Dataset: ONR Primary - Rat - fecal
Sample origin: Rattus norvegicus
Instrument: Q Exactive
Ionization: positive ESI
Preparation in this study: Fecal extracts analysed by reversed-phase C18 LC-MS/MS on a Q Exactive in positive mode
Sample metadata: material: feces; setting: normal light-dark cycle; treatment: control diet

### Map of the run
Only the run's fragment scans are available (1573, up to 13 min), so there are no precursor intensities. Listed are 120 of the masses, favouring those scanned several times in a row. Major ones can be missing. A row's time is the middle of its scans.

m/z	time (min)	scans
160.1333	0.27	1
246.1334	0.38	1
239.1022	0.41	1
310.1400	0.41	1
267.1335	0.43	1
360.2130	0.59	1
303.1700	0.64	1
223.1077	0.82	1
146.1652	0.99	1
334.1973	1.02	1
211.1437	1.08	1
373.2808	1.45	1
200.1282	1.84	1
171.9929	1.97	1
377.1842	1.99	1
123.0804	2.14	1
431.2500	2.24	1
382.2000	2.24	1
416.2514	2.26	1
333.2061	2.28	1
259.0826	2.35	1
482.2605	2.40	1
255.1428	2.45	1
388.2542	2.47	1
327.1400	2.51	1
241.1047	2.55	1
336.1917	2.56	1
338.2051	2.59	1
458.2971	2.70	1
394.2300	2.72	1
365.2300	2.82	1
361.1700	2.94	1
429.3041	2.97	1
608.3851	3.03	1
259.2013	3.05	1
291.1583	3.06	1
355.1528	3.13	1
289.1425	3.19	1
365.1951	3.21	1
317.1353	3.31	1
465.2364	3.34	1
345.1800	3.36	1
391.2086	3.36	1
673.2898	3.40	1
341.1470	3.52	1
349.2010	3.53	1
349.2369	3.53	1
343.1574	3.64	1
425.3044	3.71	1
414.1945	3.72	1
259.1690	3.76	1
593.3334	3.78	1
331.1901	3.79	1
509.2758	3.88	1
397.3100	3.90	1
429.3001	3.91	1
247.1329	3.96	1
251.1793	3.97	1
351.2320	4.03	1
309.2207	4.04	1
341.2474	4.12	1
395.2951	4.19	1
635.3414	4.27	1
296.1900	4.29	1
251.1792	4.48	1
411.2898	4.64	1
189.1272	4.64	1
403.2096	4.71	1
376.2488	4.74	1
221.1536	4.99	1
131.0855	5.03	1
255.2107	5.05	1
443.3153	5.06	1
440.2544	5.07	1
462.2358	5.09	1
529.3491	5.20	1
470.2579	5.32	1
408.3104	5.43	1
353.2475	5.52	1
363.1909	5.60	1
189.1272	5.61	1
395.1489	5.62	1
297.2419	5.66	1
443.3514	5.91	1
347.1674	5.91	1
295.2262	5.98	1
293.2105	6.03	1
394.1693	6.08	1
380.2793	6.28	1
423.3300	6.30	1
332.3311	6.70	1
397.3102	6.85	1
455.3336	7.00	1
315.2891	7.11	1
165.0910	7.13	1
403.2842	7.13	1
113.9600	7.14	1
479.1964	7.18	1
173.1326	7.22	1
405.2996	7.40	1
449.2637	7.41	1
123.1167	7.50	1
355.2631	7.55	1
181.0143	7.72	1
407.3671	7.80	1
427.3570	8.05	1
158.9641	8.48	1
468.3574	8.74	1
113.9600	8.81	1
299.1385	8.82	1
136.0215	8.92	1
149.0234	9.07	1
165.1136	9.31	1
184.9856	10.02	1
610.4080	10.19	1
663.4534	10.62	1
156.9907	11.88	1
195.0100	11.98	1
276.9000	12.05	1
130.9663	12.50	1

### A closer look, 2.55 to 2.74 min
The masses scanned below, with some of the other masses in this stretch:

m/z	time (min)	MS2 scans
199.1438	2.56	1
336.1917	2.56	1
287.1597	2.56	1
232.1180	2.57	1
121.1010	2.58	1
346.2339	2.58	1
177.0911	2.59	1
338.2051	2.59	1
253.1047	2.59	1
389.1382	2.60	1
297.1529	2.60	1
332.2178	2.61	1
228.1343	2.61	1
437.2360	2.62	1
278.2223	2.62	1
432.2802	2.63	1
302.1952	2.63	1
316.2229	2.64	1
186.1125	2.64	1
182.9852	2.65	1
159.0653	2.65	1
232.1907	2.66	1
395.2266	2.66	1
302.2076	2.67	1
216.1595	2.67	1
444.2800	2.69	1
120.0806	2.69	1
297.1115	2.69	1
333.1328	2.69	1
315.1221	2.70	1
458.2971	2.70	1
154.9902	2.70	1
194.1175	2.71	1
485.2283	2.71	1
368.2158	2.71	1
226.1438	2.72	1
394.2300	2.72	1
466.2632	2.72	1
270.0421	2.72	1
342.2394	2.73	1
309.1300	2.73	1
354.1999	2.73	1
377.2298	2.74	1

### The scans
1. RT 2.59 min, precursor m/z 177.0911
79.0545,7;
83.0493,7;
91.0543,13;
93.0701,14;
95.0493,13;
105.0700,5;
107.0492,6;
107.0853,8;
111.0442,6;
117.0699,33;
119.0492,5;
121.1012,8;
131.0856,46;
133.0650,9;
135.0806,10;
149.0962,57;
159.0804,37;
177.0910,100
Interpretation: Likely formula C11H12O2 ([M+H]+, ion C11H13O2+). Confidence 0.85.
Ranked candidates for C11H12O2 [M+H]+:
  tetracyclo[6.3.0.02,6.05,9]undecane-3,11-dione, O=C1CC2C3CC(=O)C4C3CC2C14 0.06
  2,3a,5,6,7,7a-hexahydro-1H-cyclopenta[a]pentalene-3,4-dione, O=C1CCC2=C1C1C(=O)CCC1C2 0.04
  not listed 0.90
Assigned peaks:
  79.0545: C6H7+ loss of C5H6O2
  83.0493: C5H7O+ loss of C6H6O
  91.0543: C7H7+ loss of C4H6O2
  93.0701: C7H9+ loss of C4H4O2
  95.0493: C6H7O+ loss of C5H6O
  105.0700: C8H9+ loss of C3H4O2
  107.0492: C7H7O+ loss of C4H6O
  107.0853: C8H11+ loss of C3H2O2
  111.0442: C6H7O2+ loss of C5H6
  117.0699: C9H9+ loss of C2H4O2
  119.0492: C8H7O+ loss of C3H6O
  121.1012: C9H13+ loss of C2O2
  131.0856: C10H11+ loss of CH2O2
  133.0650: C9H9O+ loss of C2H4O
  135.0806: C9H11O+ loss of C2H2O
  149.0962: C10H13O+ loss of CO
  159.0804: C11H11O+ loss of H2O
  177.0910: C11H13O2+ (precursor)

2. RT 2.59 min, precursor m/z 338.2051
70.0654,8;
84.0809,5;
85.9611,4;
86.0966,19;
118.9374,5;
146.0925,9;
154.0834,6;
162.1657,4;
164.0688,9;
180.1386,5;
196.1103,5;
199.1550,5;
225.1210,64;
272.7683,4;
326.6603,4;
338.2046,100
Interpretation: Likely formula C15H29N3O4 ([M+Na]+, ion C15H29N3NaO4+). Confidence 0.92.
Assigned peaks:
  70.0654: C4H8N+
  84.0809: C5H10N+
  86.0966: C5H12N+
  146.0925: C5H12N3O2+ loss of C10H17NaO2
  154.0834: C6H13NNaO2+ loss of C9H16N2O2
  164.0688: C7H11NNaO2+ loss of C8H18N2O2
  180.1386: C11H18NO+ loss of C4H11N2NaO3
  225.1210: C9H18N2NaO3+ loss of C6H11NO
  338.2046: C15H29N3NaO4+ (precursor)

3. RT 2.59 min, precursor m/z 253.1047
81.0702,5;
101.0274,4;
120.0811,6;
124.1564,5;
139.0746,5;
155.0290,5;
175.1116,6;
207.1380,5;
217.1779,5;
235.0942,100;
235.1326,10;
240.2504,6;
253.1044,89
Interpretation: Ion formula probably C11H18NaO5+. Confidence 0.74.
Assigned peaks:
  81.0702: C6H9+ loss of C5H9NaO5
  139.0746: C8H11O2+ loss of C3H7NaO3
  235.0942: C11H16NaO4+ loss of H2O
  253.1044: C11H18NaO5+ (precursor)

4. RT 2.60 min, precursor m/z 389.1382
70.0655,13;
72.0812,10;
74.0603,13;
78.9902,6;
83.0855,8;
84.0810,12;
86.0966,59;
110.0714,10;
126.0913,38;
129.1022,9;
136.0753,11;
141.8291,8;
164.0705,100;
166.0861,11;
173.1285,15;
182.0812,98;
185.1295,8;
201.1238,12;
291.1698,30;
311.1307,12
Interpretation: Small ions: 173.1285 C8H17N2O2+, 129.1022 C6H13N2O+, 126.0913 C7H12NO+, 110.0714 C5H8N3+, 86.0966 C5H12N+, 84.0810 C5H10N+, 83.0855 C6H11+, 74.0603 C3H8NO+, 72.0812 C4H10N+, 70.0655 C4H8N+. Often a marker: 86.0966 (leucine or isoleucine immonium); isomers are possible. Tentative formulas, best first: C16H25N2O7S+, score 0.17.

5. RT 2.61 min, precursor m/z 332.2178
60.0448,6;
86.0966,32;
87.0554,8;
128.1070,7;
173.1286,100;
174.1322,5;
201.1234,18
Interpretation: Likely formula C15H29N3O5 ([M+H]+, ion C15H30N3O5+). Confidence 1.00. Likely class: Carboxylic acids and derivatives.
Ranked candidates for C15H29N3O5 [M+H]+:
  Ser-Ile-Ile, CCC(C)C(NC(=O)C(NC(=O)C(N)CO)C(C)CC)C(=O)O 0.16
  Ser-Ile-Leu, CCC(C)C(NC(=O)C(N)CO)C(=O)NC(CC(C)C)C(=O)O 0.10
  Ser-Leu-Leu, CC(C)CC(NC(=O)C(CC(C)C)NC(=O)C(N)CO)C(=O)O 0.04
  Ser-Leu-Ile, CCC(C)C(NC(=O)C(CC(C)C)NC(=O)C(N)CO)C(=O)O 0.04
  not listed 0.66
Assigned peaks:
  60.0448: C2H6NO+
  86.0966: C5H12N+
  87.0554: C3H7N2O+
  128.1070: C7H14NO+
  173.1286: C8H17N2O2+ loss of C7H13NO3
  201.1234: C9H17N2O3+ loss of C6H13NO2

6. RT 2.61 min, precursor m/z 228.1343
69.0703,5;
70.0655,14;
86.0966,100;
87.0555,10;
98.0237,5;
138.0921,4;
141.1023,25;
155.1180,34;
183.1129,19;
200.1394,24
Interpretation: Ion formula probably C10H18N3O3+. The call may need more than this one scan. Confidence 0.83.
Assigned peaks:
  69.0703: C5H9+ loss of C5H9N3O3
  70.0655: C4H8N+ loss of C6H10N2O3
  86.0966: C5H12N+ loss of C5H6N2O3
  87.0555: C3H7N2O+ loss of C7H11NO2
  98.0237: C4H4NO2+ loss of C6H14N2O
  138.0921: C8H12NO+ loss of C2H6N2O2
  141.1023: C7H13N2O+ loss of C3H5NO2
  155.1180: C8H15N2O+ loss of C2H3NO2
  183.1129: C9H15N2O2+ loss of CH3NO
  200.1394: C9H18N3O2+ loss of CO

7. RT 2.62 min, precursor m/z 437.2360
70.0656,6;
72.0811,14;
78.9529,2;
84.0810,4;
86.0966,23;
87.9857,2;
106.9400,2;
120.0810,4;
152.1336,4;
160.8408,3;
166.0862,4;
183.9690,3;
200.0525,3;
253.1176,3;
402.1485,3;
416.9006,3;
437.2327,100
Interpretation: Small ions: 120.0810 C8H10N+, 86.0966 C5H12N+, 84.0810 C5H10N+, 72.0811 C4H10N+, 70.0656 C4H8N+. Often a marker: 120.0810 (phenylalanine immonium), 86.0966 (leucine or isoleucine immonium), 84.0810 (lysine or pipecolate immonium); isomers are possible.

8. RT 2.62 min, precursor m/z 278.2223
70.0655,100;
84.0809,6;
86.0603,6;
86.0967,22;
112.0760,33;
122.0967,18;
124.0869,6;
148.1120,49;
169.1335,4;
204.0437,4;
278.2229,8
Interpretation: Tentative formulas, best first: C16H28N3O+, score 0.84. The first would be C16H27N3O as [M+H]+. If C16H28N3O+: fragment formulas: 169.1335 C9H17N2O+, 148.1120 C10H14N+, 124.0869 C6H10N3+, 122.0967 C8H12N+, 112.0760 C6H10NO+, 86.0967 C5H12N+, 86.0603 C4H8NO+, 84.0809 C5H10N+, 70.0655 C4H8N+.

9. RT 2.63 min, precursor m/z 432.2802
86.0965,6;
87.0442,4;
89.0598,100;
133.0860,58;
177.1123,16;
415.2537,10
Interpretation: [M+NH4]+ of C18H38O10, probably Nonaethylene glycol, OCCOCCOCCOCCOCCOCCOCCOCCOCCO. Confidence 0.88. Likely class: Organooxygen compounds.
Ranked candidates for C18H38O10 [M+NH4]+:
  Nonaethylene glycol, OCCOCCOCCOCCOCCOCCOCCOCCOCCO 0.88
  not listed 0.12
Assigned peaks:
  87.0442: C4H7O2+
  89.0598: C4H9O2+
  133.0860: C6H13O3+
  177.1123: C8H17O4+
  415.2537: C18H39O10+ loss of NH3

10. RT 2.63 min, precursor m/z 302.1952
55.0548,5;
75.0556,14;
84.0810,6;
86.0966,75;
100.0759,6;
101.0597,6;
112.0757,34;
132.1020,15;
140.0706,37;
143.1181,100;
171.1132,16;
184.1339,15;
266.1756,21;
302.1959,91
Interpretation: Ion formula probably C15H28NO5+. This scan alone may not settle the call. Confidence 0.69.
Assigned peaks:
  55.0548: C4H7+
  84.0810: C5H10N+
  86.0966: C5H12N+
  100.0759: C5H10NO+
  101.0597: C5H9O2+
  112.0757: C6H10NO+ loss of C9H18O4
  132.1020: C6H14NO2+ loss of C9H14O3
  140.0706: C7H10NO2+ loss of C8H18O3
  184.1339: C10H18NO2+ loss of C5H10O3
  266.1756: C15H24NO3+ loss of 2 H2O
  302.1959: C15H28NO5+ (precursor)

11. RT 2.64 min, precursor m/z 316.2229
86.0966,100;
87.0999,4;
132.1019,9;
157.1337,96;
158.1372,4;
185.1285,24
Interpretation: Elutes with scan 2, and together they fit one molecule, C15H29N3O4, as [M+Na]+ there and [M+H]+ here. That would make the ion C15H30N3O4+.
Ranked candidates for C15H29N3O4 [M+H]+:
  Ala-Ile-Ile, CCC(C)C(NC(=O)C(NC(=O)C(C)N)C(C)CC)C(=O)O 0.08
  Ala-Ile-Leu, CCC(C)C(NC(=O)C(C)N)C(=O)NC(CC(C)C)C(=O)O 0.06
  Ala-Leu-Ile, CCC(C)C(NC(=O)C(CC(C)C)NC(=O)C(C)N)C(=O)O 0.05
  Ala-Leu-Leu, CC(C)CC(NC(=O)C(CC(C)C)NC(=O)C(C)N)C(=O)O 0.03
  not listed 0.78
Assigned peaks:
  86.0966: C5H12N+
  132.1019: C6H14NO2+ loss of C9H16N2O2
  157.1337: C8H17N2O+ loss of C7H13NO3
  185.1285: C9H17N2O2+ loss of C6H13NO2

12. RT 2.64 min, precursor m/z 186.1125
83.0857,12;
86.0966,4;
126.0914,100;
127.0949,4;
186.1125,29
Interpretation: Ion formula C9H16NO3+; adduct and structure open. Confidence 0.99.
Assigned peaks:
  83.0857: C6H11+ loss of C3H5NO3
  86.0966: C5H12N+ loss of C4H4O3
  126.0914: C7H12NO+ loss of C2H4O2
  186.1125: C9H16NO3+ (precursor)

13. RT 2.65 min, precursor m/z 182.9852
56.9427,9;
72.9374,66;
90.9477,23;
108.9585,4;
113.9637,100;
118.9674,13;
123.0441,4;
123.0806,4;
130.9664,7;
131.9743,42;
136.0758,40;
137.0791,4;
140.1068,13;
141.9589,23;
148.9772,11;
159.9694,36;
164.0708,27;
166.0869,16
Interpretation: Reads as inorganic or metal-containing ion. Confidence 0.80.

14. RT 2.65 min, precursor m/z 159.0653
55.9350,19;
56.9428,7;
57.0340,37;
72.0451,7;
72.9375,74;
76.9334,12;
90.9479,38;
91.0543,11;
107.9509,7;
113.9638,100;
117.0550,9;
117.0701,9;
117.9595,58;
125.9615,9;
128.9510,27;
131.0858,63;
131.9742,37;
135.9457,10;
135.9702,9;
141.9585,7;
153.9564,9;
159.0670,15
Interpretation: Ion formula probably C7H11O4+. This scan alone may not settle the call. Much of the strong signal is not assigned to this ion.

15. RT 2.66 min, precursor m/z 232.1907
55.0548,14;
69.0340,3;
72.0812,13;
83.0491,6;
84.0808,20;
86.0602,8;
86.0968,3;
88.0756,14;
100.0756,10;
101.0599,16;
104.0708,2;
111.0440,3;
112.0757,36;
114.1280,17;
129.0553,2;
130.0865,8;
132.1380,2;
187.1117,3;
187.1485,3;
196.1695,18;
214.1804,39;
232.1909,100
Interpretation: Likely formula C12H25NO3 ([M+H]+, ion C12H26NO3+). Confidence 0.96.
Assigned peaks:
  55.0548: C4H7+ loss of C8H19NO3
  69.0340: C4H5O+
  72.0812: C4H10N+ loss of C8H16O3
  83.0491: C5H7O+
  84.0808: C5H10N+ loss of C7H16O3
  86.0602: C4H8NO+ loss of C8H18O2
  86.0968: C5H12N+ loss of C7H14O3
  88.0756: C4H10NO+ loss of C8H16O2
  100.0756: C5H10NO+ loss of C7H16O2
  101.0599: C5H9O2+ loss of C7H17NO
  104.0708: C4H10NO2+ loss of C8H16O
  111.0440: C6H7O2+
  112.0757: C6H10NO+
  114.1280: C7H16N+ loss of C5H10O3
  130.0865: C6H12NO2+ loss of C6H14O
  132.1380: C7H18NO+ loss of C5H8O2
  196.1695: C12H22NO+ loss of 2 H2O
  214.1804: C12H24NO2+ loss of H2O
  232.1909: C12H26NO3+ (precursor)

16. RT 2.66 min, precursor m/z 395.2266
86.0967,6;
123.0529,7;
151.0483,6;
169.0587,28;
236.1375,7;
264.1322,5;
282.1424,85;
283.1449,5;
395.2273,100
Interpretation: Likely formula C17H32N4O5 ([M+Na]+, ion C17H32N4NaO5+). Confidence 0.96.
Assigned peaks:
  86.0967: C5H12N+
  123.0529: C4H8N2NaO+
  151.0483: C5H8N2NaO2+
  169.0587: C5H10N2NaO3+
  236.1375: C10H19N3NaO2+ loss of C7H13NO3
  264.1322: C11H19N3NaO3+ loss of C6H13NO2
  282.1424: C11H21N3NaO4+ loss of C6H11NO
  395.2273: C17H32N4NaO5+ (precursor)

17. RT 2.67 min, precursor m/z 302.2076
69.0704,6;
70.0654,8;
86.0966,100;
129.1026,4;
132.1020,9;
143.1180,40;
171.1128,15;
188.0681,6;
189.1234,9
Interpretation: Likely formula C14H27N3O4 ([M+H]+, ion C14H28N3O4+). Confidence 1.00.
Assigned peaks:
  69.0704: C5H9+
  70.0654: C4H8N+
  86.0966: C5H12N+
  129.1026: C6H13N2O+ loss of C8H15NO3
  132.1020: C6H14NO2+ loss of C8H14N2O2
  143.1180: C7H15N2O+ loss of C7H13NO3
  171.1128: C8H15N2O2+ loss of C6H13NO2
  189.1234: C8H17N2O3+ loss of C6H11NO

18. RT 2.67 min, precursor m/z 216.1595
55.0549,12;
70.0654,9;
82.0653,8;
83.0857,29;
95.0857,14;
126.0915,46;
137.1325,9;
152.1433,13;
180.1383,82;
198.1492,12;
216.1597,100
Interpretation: Ion formula C11H22NO3+; adduct and structure open. Confidence 1.00.
Assigned peaks:
  55.0549: C4H7+ loss of C7H15NO3
  70.0654: C4H8N+ loss of C7H14O3
  82.0653: C5H8N+ loss of C6H14O3
  83.0857: C6H11+ loss of C5H11NO3
  95.0857: C7H11+ loss of C4H11NO3
  126.0915: C7H12NO+ loss of C4H10O2
  137.1325: C10H17+ loss of CH5NO3
  152.1433: C10H18N+ loss of CH2O2 + H2O
  180.1383: C11H18NO+ loss of 2 H2O
  198.1492: C11H20NO2+ loss of H2O
  216.1597: C11H22NO3+ (precursor)

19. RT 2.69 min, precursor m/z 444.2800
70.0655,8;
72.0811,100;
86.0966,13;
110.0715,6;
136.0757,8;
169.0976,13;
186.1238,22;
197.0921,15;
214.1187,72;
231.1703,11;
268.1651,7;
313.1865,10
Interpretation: Likely formula C20H37N5O6 ([M+H]+, ion C20H38N5O6+). Confidence 0.85.
Assigned peaks:
  70.0655: C4H8N+
  72.0811: C4H10N+
  86.0966: C5H12N+
  110.0715: C5H8N3+
  136.0757: C8H10NO+
  169.0976: C8H13N2O2+
  186.1238: C8H16N3O2+
  197.0921: C9H13N2O3+
  214.1187: C9H16N3O3+
  231.1703: C11H23N2O3+
  268.1651: C13H22N3O3+ loss of C7H16N2O3
  313.1865: C14H25N4O4+ loss of C6H13NO2

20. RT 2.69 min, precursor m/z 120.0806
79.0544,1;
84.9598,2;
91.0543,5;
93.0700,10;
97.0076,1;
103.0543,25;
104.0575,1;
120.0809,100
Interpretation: Ion formula C8H10N+; adduct and structure open. Confidence 1.00.
Assigned peaks:
  79.0544: C6H7+ loss of C2H3N
  91.0543: C7H7+ loss of CH3N
  93.0700: C7H9+ loss of HCN
  103.0543: C8H7+ loss of NH3
  120.0809: C8H10N+ (precursor)

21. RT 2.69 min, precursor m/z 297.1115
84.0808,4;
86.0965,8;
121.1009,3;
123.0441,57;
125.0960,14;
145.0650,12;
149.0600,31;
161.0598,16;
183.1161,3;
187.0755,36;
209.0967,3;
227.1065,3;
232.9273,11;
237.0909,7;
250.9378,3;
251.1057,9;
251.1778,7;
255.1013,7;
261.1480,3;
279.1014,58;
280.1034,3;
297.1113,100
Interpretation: Possibly a dimer of the ion at 149.0600. Neutral losses: H2O to 279.1014, C2H2O to 255.1013, CH2O2 to 251.1057, C2H4O2 to 237.0909. Small ions: 125.0960 C8H13O+, 123.0441 C7H7O2+, 86.0965 C5H12N+, 84.0808 C5H10N+.

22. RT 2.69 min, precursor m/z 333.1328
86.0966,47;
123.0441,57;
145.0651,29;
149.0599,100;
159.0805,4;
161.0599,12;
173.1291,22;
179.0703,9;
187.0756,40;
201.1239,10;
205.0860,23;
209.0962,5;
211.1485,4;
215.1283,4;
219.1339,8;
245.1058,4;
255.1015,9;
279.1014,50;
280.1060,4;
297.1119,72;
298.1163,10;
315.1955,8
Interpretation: Neutral losses: 2 H2O to 297.1119, 3 H2O to 279.1014, C6H10O4 to 187.0756. Small ions: 173.1291 C8H17N2O2+, 123.0441 C7H7O2+, 86.0966 C5H12N+. Often a marker: 86.0966 (leucine or isoleucine immonium); isomers are possible.

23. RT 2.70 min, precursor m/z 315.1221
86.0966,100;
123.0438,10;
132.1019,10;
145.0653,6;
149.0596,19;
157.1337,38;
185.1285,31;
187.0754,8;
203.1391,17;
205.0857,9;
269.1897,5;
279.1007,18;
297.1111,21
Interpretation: Neutral losses: H2O to 297.1111, 2 H2O to 279.1007. Small ions: 157.1337 C8H17N2O+, 132.1019 C6H14NO2+, 86.0966 C5H12N+. Often a marker: 86.0966 (leucine or isoleucine immonium); isomers are possible.

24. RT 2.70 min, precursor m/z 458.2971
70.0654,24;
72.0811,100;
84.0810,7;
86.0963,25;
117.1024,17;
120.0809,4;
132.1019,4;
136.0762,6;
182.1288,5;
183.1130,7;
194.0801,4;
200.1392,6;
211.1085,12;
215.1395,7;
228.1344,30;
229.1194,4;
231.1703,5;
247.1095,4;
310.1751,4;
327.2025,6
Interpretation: Likely formula C21H39N5O6 ([M+H]+, ion C21H40N5O6+). Confidence 0.97.
Ranked candidates for C21H39N5O6 [M+H]+:
  CC(C)CC(NC(=O)C(NC(=O)C(CCC(N)=O)NC(=O)C(N)C(C)C)C(C)C)C(=O)O (in silico) 0.07
  CCC(C)C(NC(=O)C(NC(=O)C(CCC(N)=O)NC(=O)C(N)C(C)C)C(C)C)C(=O)O (in silico) 0.03
  not listed 0.90
Assigned peaks:
  70.0654: C4H8N+
  72.0811: C4H10N+
  84.0810: C5H10N+
  86.0963: C5H12N+
  117.1024: C5H13N2O+
  120.0809: C8H10N+
  132.1019: C6H14NO2+
  136.0762: C8H10NO+
  182.1288: C9H16N3O+
  183.1130: C9H15N2O2+
  200.1392: C9H18N3O2+
  211.1085: C10H15N2O3+
  215.1395: C10H19N2O3+
  228.1344: C10H18N3O3+
  229.1194: C10H17N2O4+
  231.1703: C11H23N2O3+
  327.2025: C15H27N4O4+ loss of C6H13NO2

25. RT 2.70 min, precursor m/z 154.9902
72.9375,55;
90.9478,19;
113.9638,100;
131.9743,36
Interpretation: Reads as inorganic or metal-containing ion. Confidence 0.80.

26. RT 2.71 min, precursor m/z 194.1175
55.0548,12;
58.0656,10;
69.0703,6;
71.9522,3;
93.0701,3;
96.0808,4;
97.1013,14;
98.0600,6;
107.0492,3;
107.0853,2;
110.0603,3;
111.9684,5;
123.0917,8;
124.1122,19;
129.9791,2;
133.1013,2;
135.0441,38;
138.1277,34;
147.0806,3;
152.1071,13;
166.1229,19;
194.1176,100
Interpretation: Ion formula C11H16NO2+; adduct and structure open. Confidence 0.95.
Assigned peaks:
  55.0548: C4H7+ loss of C7H9NO2
  58.0656: C3H8N+ loss of C8H8O2
  69.0703: C5H9+ loss of C6H7NO2
  93.0701: C7H9+ loss of C4H7NO2
  96.0808: C6H10N+ loss of C5H6O2
  97.1013: C7H13+ loss of C4H3NO2
  98.0600: C5H8NO+ loss of C6H8O
  107.0492: C7H7O+ loss of C4H9NO
  107.0853: C8H11+ loss of C3H5NO2
  110.0603: C6H8NO+ loss of C5H8O
  124.1122: C8H14N+ loss of C3H2O2
  133.1013: C10H13+ loss of CH3NO2
  135.0441: C8H7O2+ loss of C3H9N
  138.1277: C9H16N+ loss of C2O2
  147.0806: C10H11O+ loss of CH5NO
  152.1071: C9H14NO+ loss of C2H2O
  166.1229: C10H16NO+ loss of CO
  194.1176: C11H16NO2+ (precursor)

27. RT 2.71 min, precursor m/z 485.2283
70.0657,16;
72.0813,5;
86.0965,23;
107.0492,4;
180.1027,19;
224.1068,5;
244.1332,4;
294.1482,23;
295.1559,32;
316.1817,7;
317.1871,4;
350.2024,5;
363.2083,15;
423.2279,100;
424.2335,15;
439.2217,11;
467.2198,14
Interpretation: Neutral losses: H2O to 467.2198. Small ions: 86.0965 C5H12N+, 72.0813 C4H10N+, 70.0657 C4H8N+. Often a marker: 86.0965 (leucine or isoleucine immonium), 70.0657 (proline immonium); isomers are possible.

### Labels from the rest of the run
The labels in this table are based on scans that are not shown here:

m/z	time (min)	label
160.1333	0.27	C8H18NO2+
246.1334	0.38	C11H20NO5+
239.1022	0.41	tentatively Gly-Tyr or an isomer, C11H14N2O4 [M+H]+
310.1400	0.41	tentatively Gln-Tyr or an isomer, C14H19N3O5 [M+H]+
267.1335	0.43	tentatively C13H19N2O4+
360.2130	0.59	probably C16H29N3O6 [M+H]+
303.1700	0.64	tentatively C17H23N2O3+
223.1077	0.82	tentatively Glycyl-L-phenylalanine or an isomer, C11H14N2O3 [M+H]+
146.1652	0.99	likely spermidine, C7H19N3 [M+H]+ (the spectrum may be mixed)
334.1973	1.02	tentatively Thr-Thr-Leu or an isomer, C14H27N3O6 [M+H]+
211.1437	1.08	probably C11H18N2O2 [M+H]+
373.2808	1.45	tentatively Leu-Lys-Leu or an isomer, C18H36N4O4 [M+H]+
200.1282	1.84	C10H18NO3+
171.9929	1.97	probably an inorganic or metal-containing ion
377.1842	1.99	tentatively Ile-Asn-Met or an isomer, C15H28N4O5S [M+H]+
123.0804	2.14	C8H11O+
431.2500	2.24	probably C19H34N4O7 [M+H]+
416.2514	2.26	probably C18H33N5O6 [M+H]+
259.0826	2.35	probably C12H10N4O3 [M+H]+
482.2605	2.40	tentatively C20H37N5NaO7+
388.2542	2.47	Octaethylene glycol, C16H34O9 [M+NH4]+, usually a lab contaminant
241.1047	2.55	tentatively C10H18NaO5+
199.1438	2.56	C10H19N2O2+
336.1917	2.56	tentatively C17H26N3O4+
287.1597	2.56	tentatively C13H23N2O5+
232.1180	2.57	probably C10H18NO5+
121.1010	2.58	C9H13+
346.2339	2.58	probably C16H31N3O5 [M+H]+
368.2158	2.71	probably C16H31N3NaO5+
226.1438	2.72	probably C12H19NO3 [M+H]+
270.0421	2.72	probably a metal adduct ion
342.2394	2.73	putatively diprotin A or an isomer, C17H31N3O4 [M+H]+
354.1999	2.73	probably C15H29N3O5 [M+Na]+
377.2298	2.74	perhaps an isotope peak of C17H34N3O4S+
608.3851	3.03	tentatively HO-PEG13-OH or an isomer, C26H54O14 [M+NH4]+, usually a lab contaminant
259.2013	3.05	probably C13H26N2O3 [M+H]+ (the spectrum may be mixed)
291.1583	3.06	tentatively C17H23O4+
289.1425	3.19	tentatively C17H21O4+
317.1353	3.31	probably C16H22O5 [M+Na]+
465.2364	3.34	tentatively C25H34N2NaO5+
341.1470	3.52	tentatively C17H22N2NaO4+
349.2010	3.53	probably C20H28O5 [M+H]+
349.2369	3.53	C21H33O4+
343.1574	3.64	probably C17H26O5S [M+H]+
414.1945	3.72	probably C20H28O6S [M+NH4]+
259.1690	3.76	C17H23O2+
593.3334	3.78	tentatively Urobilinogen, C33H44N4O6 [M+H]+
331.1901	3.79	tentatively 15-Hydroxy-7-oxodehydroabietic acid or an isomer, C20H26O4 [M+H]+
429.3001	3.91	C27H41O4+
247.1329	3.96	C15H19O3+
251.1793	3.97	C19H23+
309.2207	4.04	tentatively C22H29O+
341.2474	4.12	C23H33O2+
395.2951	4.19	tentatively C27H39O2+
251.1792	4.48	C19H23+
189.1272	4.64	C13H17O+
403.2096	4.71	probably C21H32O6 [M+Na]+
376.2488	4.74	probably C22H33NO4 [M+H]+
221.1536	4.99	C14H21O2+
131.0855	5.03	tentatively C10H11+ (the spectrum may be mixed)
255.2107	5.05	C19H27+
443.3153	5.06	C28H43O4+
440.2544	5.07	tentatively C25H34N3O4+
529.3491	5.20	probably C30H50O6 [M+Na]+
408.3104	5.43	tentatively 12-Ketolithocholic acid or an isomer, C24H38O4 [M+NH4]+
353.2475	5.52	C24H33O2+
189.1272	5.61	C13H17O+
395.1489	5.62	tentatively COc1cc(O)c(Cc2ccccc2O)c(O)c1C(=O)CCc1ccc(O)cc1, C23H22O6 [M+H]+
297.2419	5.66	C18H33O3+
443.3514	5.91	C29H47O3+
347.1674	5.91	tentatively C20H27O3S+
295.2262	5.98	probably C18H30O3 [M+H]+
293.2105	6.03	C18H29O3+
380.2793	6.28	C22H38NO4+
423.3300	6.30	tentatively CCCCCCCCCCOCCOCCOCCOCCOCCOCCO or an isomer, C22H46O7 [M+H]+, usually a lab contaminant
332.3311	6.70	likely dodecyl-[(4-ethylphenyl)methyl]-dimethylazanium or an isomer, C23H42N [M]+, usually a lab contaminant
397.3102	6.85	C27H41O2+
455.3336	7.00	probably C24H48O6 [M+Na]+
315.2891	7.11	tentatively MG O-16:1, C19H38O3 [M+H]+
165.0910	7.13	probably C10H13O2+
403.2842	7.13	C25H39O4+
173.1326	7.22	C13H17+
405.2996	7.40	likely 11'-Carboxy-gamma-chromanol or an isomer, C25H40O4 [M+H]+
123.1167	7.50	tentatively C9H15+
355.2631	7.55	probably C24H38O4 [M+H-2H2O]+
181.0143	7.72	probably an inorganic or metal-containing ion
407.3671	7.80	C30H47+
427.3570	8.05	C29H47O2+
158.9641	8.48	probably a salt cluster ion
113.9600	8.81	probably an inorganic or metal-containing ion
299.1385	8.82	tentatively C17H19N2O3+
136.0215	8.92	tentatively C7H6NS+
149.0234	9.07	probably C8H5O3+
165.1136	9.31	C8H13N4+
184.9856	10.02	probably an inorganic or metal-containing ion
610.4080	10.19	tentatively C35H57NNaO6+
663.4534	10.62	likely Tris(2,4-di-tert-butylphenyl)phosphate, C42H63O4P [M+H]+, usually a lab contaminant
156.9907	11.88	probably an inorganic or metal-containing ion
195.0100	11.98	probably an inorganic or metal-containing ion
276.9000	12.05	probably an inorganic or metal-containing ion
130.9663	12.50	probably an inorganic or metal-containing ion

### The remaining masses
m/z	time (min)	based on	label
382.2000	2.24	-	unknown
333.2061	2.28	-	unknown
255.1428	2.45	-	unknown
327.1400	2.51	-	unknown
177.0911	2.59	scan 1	probably C11H12O2 [M+H]+
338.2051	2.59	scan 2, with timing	probably [M+Na]+ of the molecule that gives 316.2229 (C15H29N3O4)
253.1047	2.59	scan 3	tentatively C11H18NaO5+
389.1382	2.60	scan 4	unknown
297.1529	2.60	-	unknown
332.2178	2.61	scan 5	probably C15H29N3O5 [M+H]+
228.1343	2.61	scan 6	tentatively C10H18N3O3+
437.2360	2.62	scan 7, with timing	probably [M+Na]+ of the molecule that gives 432.2802 (likely Nonaethylene glycol), usually a lab contaminant
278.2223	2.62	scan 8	unknown
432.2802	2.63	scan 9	likely Nonaethylene glycol, C18H38O10 [M+NH4]+, usually a lab contaminant
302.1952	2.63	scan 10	tentatively C15H28NO5+
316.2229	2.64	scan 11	probably C15H29N3O4 [M+H]+
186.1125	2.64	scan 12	C9H16NO3+
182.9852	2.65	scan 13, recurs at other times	probably an inorganic or metal-containing ion (perhaps background, or a peak's tail)
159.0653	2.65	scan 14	tentatively C7H11O4+ (the spectrum may be mixed)
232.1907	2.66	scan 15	probably C12H25NO3 [M+H]+
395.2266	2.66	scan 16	probably C17H32N4O5 [M+Na]+
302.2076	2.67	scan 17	probably C14H27N3O4 [M+H]+
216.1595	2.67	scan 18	C11H22NO3+
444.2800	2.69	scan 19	probably C20H37N5O6 [M+H]+
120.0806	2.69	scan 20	C8H10N+
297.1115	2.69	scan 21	unknown
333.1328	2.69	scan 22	unknown
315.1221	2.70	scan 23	unknown
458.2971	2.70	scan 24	probably C21H39N5O6 [M+H]+
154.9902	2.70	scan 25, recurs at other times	probably an inorganic or metal-containing ion (perhaps background, or a peak's tail)
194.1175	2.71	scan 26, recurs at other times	C11H16NO2+ (perhaps background, or a peak's tail)
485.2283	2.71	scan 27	unknown
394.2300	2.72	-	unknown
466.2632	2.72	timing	probably [M+Na]+ of the molecule that gives 444.2800 (C20H37N5O6)
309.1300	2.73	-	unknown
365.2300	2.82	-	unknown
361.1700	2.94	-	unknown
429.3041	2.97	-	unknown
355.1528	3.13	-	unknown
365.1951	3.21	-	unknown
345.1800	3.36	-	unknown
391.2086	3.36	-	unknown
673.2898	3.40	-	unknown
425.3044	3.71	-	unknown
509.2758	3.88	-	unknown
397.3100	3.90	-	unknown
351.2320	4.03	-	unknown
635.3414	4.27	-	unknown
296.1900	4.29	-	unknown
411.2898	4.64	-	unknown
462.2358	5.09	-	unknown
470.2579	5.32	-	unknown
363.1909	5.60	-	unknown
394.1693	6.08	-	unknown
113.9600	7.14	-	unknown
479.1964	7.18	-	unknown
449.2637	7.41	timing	probably [M+2Na-H]+ of the molecule that gives 405.2996 (likely 11'-Carboxy-gamma-chromanol or an isomer)
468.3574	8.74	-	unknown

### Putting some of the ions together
- At 2.63 min, 2 masses probably come from one molecule, likely Nonaethylene glycol (C18H38O10), usually a lab contaminant: 432.2802 [M+NH4]+ and 437.2360 [M+Na]+.
- At 2.64 min, 2 masses probably come from one molecule, C15H29N3O4: 316.2229 [M+H]+ and 338.2051 [M+Na]+.
- At 2.69 min, 2 masses probably come from one molecule, C20H37N5O6: 444.2800 [M+H]+ and 466.2632 [M+Na]+.
- At 7.40 min, 2 masses probably come from one molecule, likely 11'-Carboxy-gamma-chromanol or an isomer (C25H40O4): 405.2996 [M+H]+ and 449.2637 [M+2Na-H]+.